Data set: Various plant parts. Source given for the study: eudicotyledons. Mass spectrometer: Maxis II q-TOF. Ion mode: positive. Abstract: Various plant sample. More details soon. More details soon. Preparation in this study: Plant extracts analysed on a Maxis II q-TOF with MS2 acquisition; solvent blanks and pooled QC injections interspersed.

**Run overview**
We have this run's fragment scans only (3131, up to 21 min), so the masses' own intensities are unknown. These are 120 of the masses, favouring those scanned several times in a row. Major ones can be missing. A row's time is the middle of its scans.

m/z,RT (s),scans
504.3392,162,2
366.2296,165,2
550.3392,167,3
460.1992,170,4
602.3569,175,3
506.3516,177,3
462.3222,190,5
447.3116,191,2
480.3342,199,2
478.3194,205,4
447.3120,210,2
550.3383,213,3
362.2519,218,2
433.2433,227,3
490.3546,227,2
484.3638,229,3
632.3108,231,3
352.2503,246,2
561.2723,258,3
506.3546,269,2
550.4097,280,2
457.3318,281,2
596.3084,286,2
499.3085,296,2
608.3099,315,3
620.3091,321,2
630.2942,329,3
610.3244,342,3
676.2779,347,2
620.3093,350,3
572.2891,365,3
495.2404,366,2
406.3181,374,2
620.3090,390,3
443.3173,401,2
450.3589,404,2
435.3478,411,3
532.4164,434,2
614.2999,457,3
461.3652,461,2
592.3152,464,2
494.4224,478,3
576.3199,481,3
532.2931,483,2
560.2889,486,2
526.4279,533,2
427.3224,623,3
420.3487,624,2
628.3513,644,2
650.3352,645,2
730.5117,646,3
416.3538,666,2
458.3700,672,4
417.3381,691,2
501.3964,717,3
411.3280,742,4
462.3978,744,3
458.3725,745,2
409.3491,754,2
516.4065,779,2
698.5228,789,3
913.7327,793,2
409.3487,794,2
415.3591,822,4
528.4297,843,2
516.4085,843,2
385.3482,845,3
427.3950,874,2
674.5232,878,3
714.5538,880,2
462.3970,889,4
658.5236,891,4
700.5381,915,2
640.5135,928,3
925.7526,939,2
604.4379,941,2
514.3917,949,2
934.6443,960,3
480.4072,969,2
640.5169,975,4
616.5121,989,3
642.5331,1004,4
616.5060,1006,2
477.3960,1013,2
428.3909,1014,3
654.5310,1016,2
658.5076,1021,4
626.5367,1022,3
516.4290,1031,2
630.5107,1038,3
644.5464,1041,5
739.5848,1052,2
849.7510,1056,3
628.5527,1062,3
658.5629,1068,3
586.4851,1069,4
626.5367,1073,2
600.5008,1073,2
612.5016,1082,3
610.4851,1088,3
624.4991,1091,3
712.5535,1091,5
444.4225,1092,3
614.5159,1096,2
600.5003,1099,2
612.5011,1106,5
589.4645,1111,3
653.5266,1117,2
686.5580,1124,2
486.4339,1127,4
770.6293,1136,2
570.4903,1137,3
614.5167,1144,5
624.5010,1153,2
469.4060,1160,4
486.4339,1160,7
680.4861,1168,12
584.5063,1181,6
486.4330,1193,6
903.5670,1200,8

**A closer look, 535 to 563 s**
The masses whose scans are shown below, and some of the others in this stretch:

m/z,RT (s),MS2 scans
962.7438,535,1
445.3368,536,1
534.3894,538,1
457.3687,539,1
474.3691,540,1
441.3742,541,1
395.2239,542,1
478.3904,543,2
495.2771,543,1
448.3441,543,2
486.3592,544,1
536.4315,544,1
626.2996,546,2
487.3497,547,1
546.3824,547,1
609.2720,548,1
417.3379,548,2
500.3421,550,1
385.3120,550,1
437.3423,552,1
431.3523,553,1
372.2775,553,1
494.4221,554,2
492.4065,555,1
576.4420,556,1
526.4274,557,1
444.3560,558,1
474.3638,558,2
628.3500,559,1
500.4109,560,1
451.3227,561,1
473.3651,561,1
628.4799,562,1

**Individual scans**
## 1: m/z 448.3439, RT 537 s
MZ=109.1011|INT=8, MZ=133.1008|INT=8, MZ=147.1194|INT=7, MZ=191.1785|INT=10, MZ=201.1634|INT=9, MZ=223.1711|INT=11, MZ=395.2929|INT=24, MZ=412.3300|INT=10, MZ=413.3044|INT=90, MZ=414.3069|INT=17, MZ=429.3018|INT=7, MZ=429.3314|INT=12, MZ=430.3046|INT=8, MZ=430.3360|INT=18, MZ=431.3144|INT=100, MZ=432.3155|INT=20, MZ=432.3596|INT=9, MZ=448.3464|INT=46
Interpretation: Ion C27H46NO4+, likely [M+NH4]+ of C27H42O4; structure open. (p = 0.86).
Peak assignments: 448.3464 C27H46NO4+ precursor | 431.3144 C27H43O4+ (loss of NH3) | 413.3044 C27H41O3+ (loss of H2O + NH3) | 395.2929 C27H39O2+ (loss of 2 H2O + NH3) | 201.1634 C15H21+ | 109.1011 C8H13+

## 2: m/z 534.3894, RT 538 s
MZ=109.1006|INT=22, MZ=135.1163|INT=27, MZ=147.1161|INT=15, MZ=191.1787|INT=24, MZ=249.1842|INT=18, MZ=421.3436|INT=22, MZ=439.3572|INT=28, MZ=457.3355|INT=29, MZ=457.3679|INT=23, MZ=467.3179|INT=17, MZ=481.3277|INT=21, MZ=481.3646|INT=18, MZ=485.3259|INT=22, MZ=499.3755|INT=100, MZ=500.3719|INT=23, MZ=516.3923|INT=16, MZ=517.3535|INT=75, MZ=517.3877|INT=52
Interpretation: By mass alone: 147.1161 C11H15+, 109.1006 C8H13+. Formula: undetermined. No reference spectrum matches.

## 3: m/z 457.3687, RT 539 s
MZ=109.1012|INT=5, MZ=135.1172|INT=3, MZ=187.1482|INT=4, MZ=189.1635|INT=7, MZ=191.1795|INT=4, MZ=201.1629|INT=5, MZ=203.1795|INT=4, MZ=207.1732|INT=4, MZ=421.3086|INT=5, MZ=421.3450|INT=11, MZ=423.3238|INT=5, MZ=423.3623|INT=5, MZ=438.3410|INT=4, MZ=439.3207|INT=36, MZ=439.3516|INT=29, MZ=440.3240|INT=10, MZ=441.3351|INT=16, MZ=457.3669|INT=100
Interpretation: Ion formula C30H49O3+; adduct and structure open.

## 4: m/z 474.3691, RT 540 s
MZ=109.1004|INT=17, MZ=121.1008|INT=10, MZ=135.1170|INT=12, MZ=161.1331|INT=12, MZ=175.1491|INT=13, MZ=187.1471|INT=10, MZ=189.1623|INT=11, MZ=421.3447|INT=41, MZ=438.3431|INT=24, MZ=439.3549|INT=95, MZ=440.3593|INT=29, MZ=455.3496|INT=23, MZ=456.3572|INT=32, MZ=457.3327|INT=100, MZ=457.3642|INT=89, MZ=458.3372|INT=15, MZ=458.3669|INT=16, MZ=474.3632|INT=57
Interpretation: Tentative composition C30H49O4+. The selected precursor is its M+1 isotope peak.

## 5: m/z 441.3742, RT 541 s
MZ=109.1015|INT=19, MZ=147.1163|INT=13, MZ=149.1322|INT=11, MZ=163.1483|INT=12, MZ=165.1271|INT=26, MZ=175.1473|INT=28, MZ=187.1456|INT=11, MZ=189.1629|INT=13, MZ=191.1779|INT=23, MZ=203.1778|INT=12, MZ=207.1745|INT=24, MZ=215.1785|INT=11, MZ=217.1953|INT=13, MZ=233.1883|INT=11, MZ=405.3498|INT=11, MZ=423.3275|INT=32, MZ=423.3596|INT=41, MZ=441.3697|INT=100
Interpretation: Ion formula C30H49O2+; adduct and structure open. (p = 1.00). Likely class: Prenol lipids.
Peak assignments: 441.3697 C30H49O2+ precursor | 423.3596 C30H47O+ (loss of H2O) | 405.3498 C30H45+ (loss of 2 H2O) | 217.1953 C16H25+ | 215.1785 C16H23+ | 207.1745 C14H23O+ | 165.1271 C11H17O+ | 147.1163 C11H15+ | 109.1015 C8H13+

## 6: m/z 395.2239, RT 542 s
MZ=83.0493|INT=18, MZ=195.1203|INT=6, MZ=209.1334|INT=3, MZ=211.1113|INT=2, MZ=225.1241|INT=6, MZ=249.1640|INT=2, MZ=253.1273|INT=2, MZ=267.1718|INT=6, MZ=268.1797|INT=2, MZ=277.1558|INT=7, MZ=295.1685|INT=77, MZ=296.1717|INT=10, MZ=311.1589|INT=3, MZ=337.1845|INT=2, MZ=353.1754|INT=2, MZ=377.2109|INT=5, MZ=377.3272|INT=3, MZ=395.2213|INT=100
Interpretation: Tentative composition C25H31O4+. (p = 0.72).
Peak assignments: 395.2213 C25H31O4+ precursor | 377.2109 C25H29O3+ (loss of H2O) | 295.1685 C20H23O2+ | 83.0493 C5H7O+

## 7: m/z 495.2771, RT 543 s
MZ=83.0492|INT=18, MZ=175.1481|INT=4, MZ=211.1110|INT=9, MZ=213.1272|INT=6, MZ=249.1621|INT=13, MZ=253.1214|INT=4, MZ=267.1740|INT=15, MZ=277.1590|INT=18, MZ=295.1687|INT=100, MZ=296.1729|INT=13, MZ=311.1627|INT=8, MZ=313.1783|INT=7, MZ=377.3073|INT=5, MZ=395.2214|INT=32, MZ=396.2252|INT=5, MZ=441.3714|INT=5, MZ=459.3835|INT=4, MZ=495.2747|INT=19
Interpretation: Tentative composition C30H39O6+. (p = 0.86). Likely class: Prenol lipids.
Peak assignments: 495.2747 C30H39O6+ precursor | 395.2214 C25H31O4+ | 313.1783 C20H25O3+ | 311.1627 C20H23O3+ | 295.1687 C20H23O2+ | 277.1590 C20H21O+ | 267.1740 C19H23O+ | 213.1272 C15H17O+ | 211.1110 C15H15O+ | 83.0492 C5H7O+

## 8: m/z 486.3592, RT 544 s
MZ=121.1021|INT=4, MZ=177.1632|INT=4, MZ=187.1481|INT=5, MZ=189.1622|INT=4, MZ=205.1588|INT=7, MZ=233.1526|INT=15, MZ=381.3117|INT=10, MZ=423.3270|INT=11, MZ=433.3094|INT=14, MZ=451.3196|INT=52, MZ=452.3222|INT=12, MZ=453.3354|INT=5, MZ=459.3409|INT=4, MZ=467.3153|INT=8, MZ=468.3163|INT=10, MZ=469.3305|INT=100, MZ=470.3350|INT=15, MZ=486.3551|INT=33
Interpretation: Ion C30H48NO4+, likely [M+NH4]+ of C30H44O4; structure open. (p = 0.92). Likely class: Prenol lipids.
Peak assignments: 486.3551 C30H48NO4+ precursor | 469.3305 C30H45O4+ (loss of NH3) | 451.3196 C30H43O3+ (loss of H2O + NH3) | 433.3094 C30H41O2+ (loss of 2 H2O + NH3) | 423.3270 C29H43O2+ (loss of CH5NO2) | 233.1526 C15H21O2+ | 205.1588 C14H21O+ | 187.1481 C14H19+ | 177.1632 C13H21+

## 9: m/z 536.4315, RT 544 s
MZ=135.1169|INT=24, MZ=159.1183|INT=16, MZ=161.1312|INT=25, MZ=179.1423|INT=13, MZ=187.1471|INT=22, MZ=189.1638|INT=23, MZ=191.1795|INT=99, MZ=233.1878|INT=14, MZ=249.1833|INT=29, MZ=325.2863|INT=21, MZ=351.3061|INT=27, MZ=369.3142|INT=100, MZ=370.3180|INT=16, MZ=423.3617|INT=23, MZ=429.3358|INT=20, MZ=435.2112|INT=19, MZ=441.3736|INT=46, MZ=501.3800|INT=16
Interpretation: Ion C32H58NO5+, likely [M+NH4]+ of C32H54O5; structure open. (p = 0.98).
Peak assignments: 441.3736 C30H49O2+ | 423.3617 C30H47O+ | 187.1471 C14H19+ | 179.1423 C12H19O+

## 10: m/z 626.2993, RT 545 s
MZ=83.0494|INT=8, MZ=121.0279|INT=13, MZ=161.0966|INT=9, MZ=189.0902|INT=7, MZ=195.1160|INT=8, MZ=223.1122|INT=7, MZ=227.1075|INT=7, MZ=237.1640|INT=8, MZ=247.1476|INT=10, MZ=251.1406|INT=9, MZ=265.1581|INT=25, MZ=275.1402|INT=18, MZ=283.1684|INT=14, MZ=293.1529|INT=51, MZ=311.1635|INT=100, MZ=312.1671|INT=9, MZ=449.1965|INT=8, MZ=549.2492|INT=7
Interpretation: Tentative composition C34H44NO10+. (p = 0.56).
Peak assignments: 549.2492 C32H37O8+ (loss of C2H7NO2) | 449.1965 C27H29O6+ | 311.1635 C20H23O3+ | 293.1529 C20H21O2+ | 283.1684 C19H23O2+ | 265.1581 C19H21O+ | 247.1476 C19H19+ | 237.1640 C18H21+ | 227.1075 C15H15O2+ | 223.1122 C16H15O+ | 195.1160 C15H15+ | 189.0902 C12H13O2+ | 161.0966 C11H13O+ | 121.0279 C7H5O2+ | 83.0494 C5H7O+

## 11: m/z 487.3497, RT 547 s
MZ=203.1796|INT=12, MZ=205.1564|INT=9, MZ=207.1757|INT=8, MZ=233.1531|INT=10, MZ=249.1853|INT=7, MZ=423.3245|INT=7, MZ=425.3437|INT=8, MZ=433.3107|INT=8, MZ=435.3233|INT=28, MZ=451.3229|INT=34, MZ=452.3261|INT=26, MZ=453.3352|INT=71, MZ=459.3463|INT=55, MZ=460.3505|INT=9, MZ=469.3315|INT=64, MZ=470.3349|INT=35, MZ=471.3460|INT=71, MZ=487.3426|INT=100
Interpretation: Formula: undetermined. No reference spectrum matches.

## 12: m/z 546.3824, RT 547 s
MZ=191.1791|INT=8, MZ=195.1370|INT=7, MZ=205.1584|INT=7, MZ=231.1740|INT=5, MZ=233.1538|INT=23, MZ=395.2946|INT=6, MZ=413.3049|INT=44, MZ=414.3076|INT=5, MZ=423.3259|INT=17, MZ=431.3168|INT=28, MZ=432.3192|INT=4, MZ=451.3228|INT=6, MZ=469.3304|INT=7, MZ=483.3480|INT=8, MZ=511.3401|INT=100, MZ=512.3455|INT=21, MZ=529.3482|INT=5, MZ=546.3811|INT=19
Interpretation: Tentative composition C32H52NO6+. (p = 0.78).
Possible structures for C32H48O6 [M+NH4]+ (probability): C=C(C)C1CCC2(C(=O)O)CCC3(C)C(CCC4C5(C)CCC(=O)C(C)(COC(C)=O)C5CC(O)C43C)C12 10% | other 90%
Peak assignments: 546.3811 C32H52NO6+ precursor | 511.3401 C32H47O5+ (loss of H2O + NH3) | 483.3480 C31H47O4+ (loss of CH5NO2) | 469.3304 C30H45O4+ (loss of C2H7NO2) | 451.3228 C30H43O3+ | 431.3168 C27H43O4+ | 423.3259 C29H43O2+ | 413.3049 C27H41O3+ | 395.2946 C27H39O2+ | 233.1538 C15H21O2+ | 231.1740 C16H23O+ | 205.1584 C14H21O+ | 195.1370 C12H19O2+

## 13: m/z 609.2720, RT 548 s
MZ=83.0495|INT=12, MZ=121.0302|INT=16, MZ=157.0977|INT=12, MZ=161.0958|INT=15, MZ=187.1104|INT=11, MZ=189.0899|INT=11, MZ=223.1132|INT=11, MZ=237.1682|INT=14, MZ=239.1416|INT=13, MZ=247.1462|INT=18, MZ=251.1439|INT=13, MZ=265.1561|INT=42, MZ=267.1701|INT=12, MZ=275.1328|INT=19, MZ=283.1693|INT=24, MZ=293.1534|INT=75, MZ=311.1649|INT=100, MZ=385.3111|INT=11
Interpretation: By mass alone: 83.0495 C5H7O+. Formula: undetermined. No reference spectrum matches.

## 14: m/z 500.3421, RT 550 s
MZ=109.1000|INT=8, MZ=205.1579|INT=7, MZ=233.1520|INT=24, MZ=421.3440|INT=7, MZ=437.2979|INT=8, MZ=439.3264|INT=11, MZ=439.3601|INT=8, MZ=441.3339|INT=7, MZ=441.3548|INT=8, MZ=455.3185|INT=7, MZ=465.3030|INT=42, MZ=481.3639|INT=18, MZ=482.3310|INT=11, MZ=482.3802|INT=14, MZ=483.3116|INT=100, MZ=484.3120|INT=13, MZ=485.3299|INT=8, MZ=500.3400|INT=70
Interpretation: Tentative composition C27H50NO5S+. (p = 0.66).
Peak assignments: 500.3400 C27H50NO5S+ precursor | 483.3116 C27H47O5S+ (loss of NH3) | 482.3310 C27H48NO4S+ (loss of H2O) | 465.3030 C27H45O4S+ (loss of H2O + NH3) | 455.3185 C26H47O4S+ (loss of CH3NO) | 441.3548 C26H49O5+ (loss of CHNS) | 439.3264 C26H47O3S+ (loss of CH3NO2) | 205.1579 C14H21O+

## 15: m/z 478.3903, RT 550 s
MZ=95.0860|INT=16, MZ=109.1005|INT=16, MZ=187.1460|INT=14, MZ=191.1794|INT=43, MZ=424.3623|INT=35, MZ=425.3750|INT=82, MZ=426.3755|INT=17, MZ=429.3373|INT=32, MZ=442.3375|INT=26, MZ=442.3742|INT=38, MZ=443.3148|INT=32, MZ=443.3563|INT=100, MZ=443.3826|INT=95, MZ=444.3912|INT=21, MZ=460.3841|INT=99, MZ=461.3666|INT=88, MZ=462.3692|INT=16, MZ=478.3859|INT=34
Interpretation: Tentative composition C29H52NO4+.

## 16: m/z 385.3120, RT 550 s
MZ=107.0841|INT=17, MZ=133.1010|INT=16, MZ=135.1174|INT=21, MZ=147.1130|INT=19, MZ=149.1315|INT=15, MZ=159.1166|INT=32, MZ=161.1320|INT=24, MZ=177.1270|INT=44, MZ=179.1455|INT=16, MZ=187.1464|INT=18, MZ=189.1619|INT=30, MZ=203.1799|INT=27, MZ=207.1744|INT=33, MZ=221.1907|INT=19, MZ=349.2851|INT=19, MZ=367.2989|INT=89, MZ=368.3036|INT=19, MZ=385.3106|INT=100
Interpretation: Ion formula C26H41O2+; adduct and structure open. (p = 1.00).
Peak assignments: 385.3106 C26H41O2+ precursor | 367.2989 C26H39O+ (loss of H2O) | 221.1907 C15H25O+ | 207.1744 C14H23O+ | 177.1270 C12H17O+ | 159.1166 C12H15+

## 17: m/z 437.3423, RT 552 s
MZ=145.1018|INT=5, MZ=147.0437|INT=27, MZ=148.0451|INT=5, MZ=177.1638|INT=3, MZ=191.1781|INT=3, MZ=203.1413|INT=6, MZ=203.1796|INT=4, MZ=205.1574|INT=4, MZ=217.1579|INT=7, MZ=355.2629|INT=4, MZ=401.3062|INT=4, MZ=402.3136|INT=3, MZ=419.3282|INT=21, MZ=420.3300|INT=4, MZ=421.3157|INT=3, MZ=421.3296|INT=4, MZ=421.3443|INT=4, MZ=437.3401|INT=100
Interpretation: Tentative composition C30H45O2+. A better scan would help confirm this. (p = 0.81).
Peak assignments: 437.3401 C30H45O2+ precursor | 355.2629 C24H35O2+ (loss of C6H10) | 217.1579 C15H21O+ | 205.1574 C14H21O+ | 177.1638 C13H21+ | 147.0437 C9H7O2+ | 145.1018 C11H13+

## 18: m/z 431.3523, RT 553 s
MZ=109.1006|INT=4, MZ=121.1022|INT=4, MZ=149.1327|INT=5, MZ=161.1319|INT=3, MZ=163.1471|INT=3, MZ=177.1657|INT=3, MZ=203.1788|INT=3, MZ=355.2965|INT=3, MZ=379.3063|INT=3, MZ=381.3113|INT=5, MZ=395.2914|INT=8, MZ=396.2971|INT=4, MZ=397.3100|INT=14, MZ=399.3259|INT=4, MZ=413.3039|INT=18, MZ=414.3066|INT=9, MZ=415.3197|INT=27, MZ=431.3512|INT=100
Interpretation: Tentative composition C28H47O3+. (p = 0.57).
Peak assignments: 431.3512 C28H47O3+ precursor | 415.3197 C27H43O3+ (loss of CH4) | 399.3259 C27H43O2+ (loss of CH4O) | 397.3100 C27H41O2+ | 109.1006 C8H13+

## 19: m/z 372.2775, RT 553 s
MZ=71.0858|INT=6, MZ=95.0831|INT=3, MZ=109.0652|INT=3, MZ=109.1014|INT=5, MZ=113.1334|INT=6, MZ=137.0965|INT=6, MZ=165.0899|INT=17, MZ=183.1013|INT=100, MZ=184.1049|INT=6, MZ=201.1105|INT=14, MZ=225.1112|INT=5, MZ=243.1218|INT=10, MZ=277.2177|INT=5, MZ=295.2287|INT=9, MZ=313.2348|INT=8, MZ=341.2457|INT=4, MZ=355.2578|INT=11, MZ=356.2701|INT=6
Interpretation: By mass alone: 137.0965 C9H13O+, 113.1334 C8H17+, 109.1014 C8H13+, 71.0858 C5H11+. Candidate ion formulas, none certain: C20H38NO5+ 0.18. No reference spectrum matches.

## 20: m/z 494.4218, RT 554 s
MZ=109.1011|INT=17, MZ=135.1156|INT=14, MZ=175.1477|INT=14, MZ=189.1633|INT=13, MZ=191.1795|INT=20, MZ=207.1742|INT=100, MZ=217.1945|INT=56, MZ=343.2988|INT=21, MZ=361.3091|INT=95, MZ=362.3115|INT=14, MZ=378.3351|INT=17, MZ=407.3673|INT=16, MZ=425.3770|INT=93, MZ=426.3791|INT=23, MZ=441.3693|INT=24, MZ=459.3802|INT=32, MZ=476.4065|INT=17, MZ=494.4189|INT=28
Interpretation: Ion C30H56NO4+, likely [M+NH4]+ of C30H52O4; structure open. (p = 0.97). Likely class: Prenol lipids.
Peak assignments: 494.4189 C30H56NO4+ precursor | 378.3351 C24H44NO2+ | 361.3091 C24H41O2+ | 217.1945 C16H25+ | 207.1742 C14H23O+ | 109.1011 C8H13+

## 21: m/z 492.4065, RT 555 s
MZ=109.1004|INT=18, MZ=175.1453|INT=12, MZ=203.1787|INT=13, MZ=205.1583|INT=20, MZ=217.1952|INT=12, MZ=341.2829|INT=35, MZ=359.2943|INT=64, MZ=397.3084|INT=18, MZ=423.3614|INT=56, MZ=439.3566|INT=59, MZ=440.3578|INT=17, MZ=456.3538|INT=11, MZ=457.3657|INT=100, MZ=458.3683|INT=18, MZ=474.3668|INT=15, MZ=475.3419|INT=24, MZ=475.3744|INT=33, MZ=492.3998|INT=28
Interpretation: Tentatively CC(C)(C=CCC(C)(O)C1CCC2(C)C1CCC1C3(C)CCC(=O)C(C)(C)C3CCC12C)OO or a related isomer (C30H50O4, [M+NH4]+). (p = 0.51).
Possible structures for C30H50O4 [M+NH4]+ (probability): CC(C)(C=CCC(C)(O)C1CCC2(C)C1CCC1C3(C)CCC(=O)C(C)(C)C3CCC12C)OO 35% | other 65%
Peak assignments: 492.3998 C30H54NO4+ precursor | 457.3657 C30H49O3+ (loss of H2O + NH3) | 439.3566 C30H47O2+ (loss of 2 H2O + NH3) | 397.3084 C27H41O2+ | 359.2943 C24H39O2+ | 217.1952 C16H25+ | 205.1583 C14H21O+ | 109.1004 C8H13+

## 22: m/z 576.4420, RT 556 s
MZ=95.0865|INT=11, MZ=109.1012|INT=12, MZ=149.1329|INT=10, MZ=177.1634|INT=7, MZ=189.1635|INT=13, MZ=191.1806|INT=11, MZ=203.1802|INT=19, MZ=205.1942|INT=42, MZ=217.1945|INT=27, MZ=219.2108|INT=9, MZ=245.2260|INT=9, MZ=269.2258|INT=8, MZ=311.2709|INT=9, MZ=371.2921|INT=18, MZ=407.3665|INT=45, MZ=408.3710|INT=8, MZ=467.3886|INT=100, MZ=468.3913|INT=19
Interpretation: By mass alone: 109.1012 C8H13+. Formula: undetermined. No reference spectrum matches.

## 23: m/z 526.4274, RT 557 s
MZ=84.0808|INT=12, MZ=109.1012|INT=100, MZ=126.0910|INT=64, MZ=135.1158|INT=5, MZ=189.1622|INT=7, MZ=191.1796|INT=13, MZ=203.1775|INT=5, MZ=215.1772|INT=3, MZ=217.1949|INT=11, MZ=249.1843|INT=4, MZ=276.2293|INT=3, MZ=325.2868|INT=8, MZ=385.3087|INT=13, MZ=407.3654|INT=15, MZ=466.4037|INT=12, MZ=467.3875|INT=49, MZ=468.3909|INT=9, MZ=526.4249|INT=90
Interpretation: Ion C34H56NO3+, likely [M+H]+ of C34H55NO3; structure open. (p = 0.77).
Peak assignments: 526.4249 C34H56NO3+ precursor | 467.3875 C32H51O2+ (loss of C2H5NO) | 466.4037 C32H52NO+ (loss of C2H4O2) | 407.3654 C30H47+ | 385.3087 C26H41O2+ | 249.1843 C16H25O2+ | 217.1949 C16H25+ | 126.0910 C7H12NO+ | 109.1012 C8H13+ | 84.0808 C5H10N+

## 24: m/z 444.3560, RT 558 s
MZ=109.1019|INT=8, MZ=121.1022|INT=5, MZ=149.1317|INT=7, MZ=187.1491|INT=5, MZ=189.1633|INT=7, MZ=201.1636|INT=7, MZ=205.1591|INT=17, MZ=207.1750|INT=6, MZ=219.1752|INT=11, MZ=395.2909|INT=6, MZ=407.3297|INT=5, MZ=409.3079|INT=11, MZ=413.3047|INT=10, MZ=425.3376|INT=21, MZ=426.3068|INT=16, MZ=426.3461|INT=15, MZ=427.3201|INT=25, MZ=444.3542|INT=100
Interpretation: Ion C29H47O3+, likely [M+H]+ of C29H46O3; structure open. The selected precursor is its M+1 isotope peak. (p = 0.83)

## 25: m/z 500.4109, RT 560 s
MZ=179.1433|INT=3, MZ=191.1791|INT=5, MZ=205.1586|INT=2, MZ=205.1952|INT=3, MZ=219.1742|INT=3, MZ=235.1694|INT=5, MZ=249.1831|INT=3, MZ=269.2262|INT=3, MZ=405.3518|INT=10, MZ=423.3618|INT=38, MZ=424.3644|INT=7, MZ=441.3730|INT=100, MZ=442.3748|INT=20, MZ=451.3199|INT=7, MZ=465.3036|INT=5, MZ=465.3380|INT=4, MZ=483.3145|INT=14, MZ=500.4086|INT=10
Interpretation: Tentative composition C30H55NNaO3+. Another ion of the same compound would help confirm this. (p = 0.65).
Peak assignments: 500.4086 C30H55NNaO3+ precursor | 441.3730 C30H49O2+ | 405.3518 C30H45+ | 235.1694 C15H23O2+

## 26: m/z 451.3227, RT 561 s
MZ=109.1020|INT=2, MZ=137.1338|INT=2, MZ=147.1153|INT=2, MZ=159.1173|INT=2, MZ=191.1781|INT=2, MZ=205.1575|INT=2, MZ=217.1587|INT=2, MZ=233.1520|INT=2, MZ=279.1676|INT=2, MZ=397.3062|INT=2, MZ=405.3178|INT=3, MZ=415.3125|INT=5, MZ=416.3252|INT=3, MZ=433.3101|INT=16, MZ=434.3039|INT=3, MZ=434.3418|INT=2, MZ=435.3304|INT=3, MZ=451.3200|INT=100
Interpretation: Ion formula C30H43O3+; adduct and structure open.

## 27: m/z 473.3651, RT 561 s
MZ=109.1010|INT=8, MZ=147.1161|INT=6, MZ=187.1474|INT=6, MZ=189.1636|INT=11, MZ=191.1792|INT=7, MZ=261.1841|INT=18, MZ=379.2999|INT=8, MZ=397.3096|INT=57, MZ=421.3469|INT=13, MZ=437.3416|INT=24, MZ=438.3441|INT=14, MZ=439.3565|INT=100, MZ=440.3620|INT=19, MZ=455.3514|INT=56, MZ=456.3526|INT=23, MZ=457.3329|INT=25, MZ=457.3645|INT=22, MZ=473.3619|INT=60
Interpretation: Ion formula C30H49O4+; adduct and structure open. (p = 1.00). Likely class: Prenol lipids.
Peak assignments: 473.3619 C30H49O4+ precursor | 457.3329 C29H45O4+ (loss of CH4) | 455.3514 C30H47O3+ (loss of H2O) | 437.3416 C30H45O2+ (loss of 2 H2O) | 397.3096 C27H41O2+ (loss of C3H8O2) | 379.2999 C27H39O+ | 261.1841 C17H25O2+ | 187.1474 C14H19+ | 147.1161 C11H15+ | 109.1010 C8H13+

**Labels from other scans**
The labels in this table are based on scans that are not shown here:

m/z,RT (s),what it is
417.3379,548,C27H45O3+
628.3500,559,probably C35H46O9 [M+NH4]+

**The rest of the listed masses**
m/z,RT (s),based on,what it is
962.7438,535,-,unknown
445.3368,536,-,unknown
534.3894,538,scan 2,unknown
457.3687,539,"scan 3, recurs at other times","probably C30H49O3+ (perhaps background, or a peak's tail)"
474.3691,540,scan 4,perhaps an isotope peak of C30H49O4+
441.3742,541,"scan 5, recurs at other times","C30H49O2+ (perhaps background, or a peak's tail)"
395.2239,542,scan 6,tentatively C25H31O4+
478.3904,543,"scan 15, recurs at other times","tentatively C29H52NO4+ (perhaps background, or a peak's tail)"
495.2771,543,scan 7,tentatively C30H39O6+
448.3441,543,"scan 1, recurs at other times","probably C27H42O4 [M+NH4]+ (perhaps background, or a peak's tail)"
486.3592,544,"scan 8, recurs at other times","probably C30H44O4 [M+NH4]+ (perhaps background, or a peak's tail)"
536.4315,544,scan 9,probably C32H54O5 [M+NH4]+
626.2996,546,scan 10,tentatively C34H44NO10+
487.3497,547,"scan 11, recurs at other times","unknown (perhaps background, or a peak's tail)"
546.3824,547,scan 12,tentatively C32H52NO6+
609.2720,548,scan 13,unknown
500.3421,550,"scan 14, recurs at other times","tentatively C27H50NO5S+ (perhaps background, or a peak's tail)"
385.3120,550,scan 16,C26H41O2+
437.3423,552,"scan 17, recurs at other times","tentatively C30H45O2+ (perhaps background, or a peak's tail)"
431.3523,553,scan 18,tentatively C28H47O3+
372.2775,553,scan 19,unknown
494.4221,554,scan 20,probably C30H52O4 [M+NH4]+
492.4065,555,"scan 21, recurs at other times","tentatively CC(C)(C=CCC(C)(O)C1CCC2(C)C1CCC1C3(C)CCC(=O)C(C)(C)C3CCC12C)OO or an isomer, C30H50O4 [M+NH4]+ (perhaps background, or a peak's tail)"
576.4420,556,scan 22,unknown
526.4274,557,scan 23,probably C34H55NO3 [M+H]+
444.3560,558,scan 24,perhaps an isotope peak of C29H47O3+
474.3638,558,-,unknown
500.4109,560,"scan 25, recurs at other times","tentatively C30H55NNaO3+ (perhaps background, or a peak's tail)"
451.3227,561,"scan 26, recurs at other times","probably C30H43O3+ (perhaps background, or a peak's tail)"
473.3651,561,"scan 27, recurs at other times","C30H49O4+ (perhaps background, or a peak's tail)"
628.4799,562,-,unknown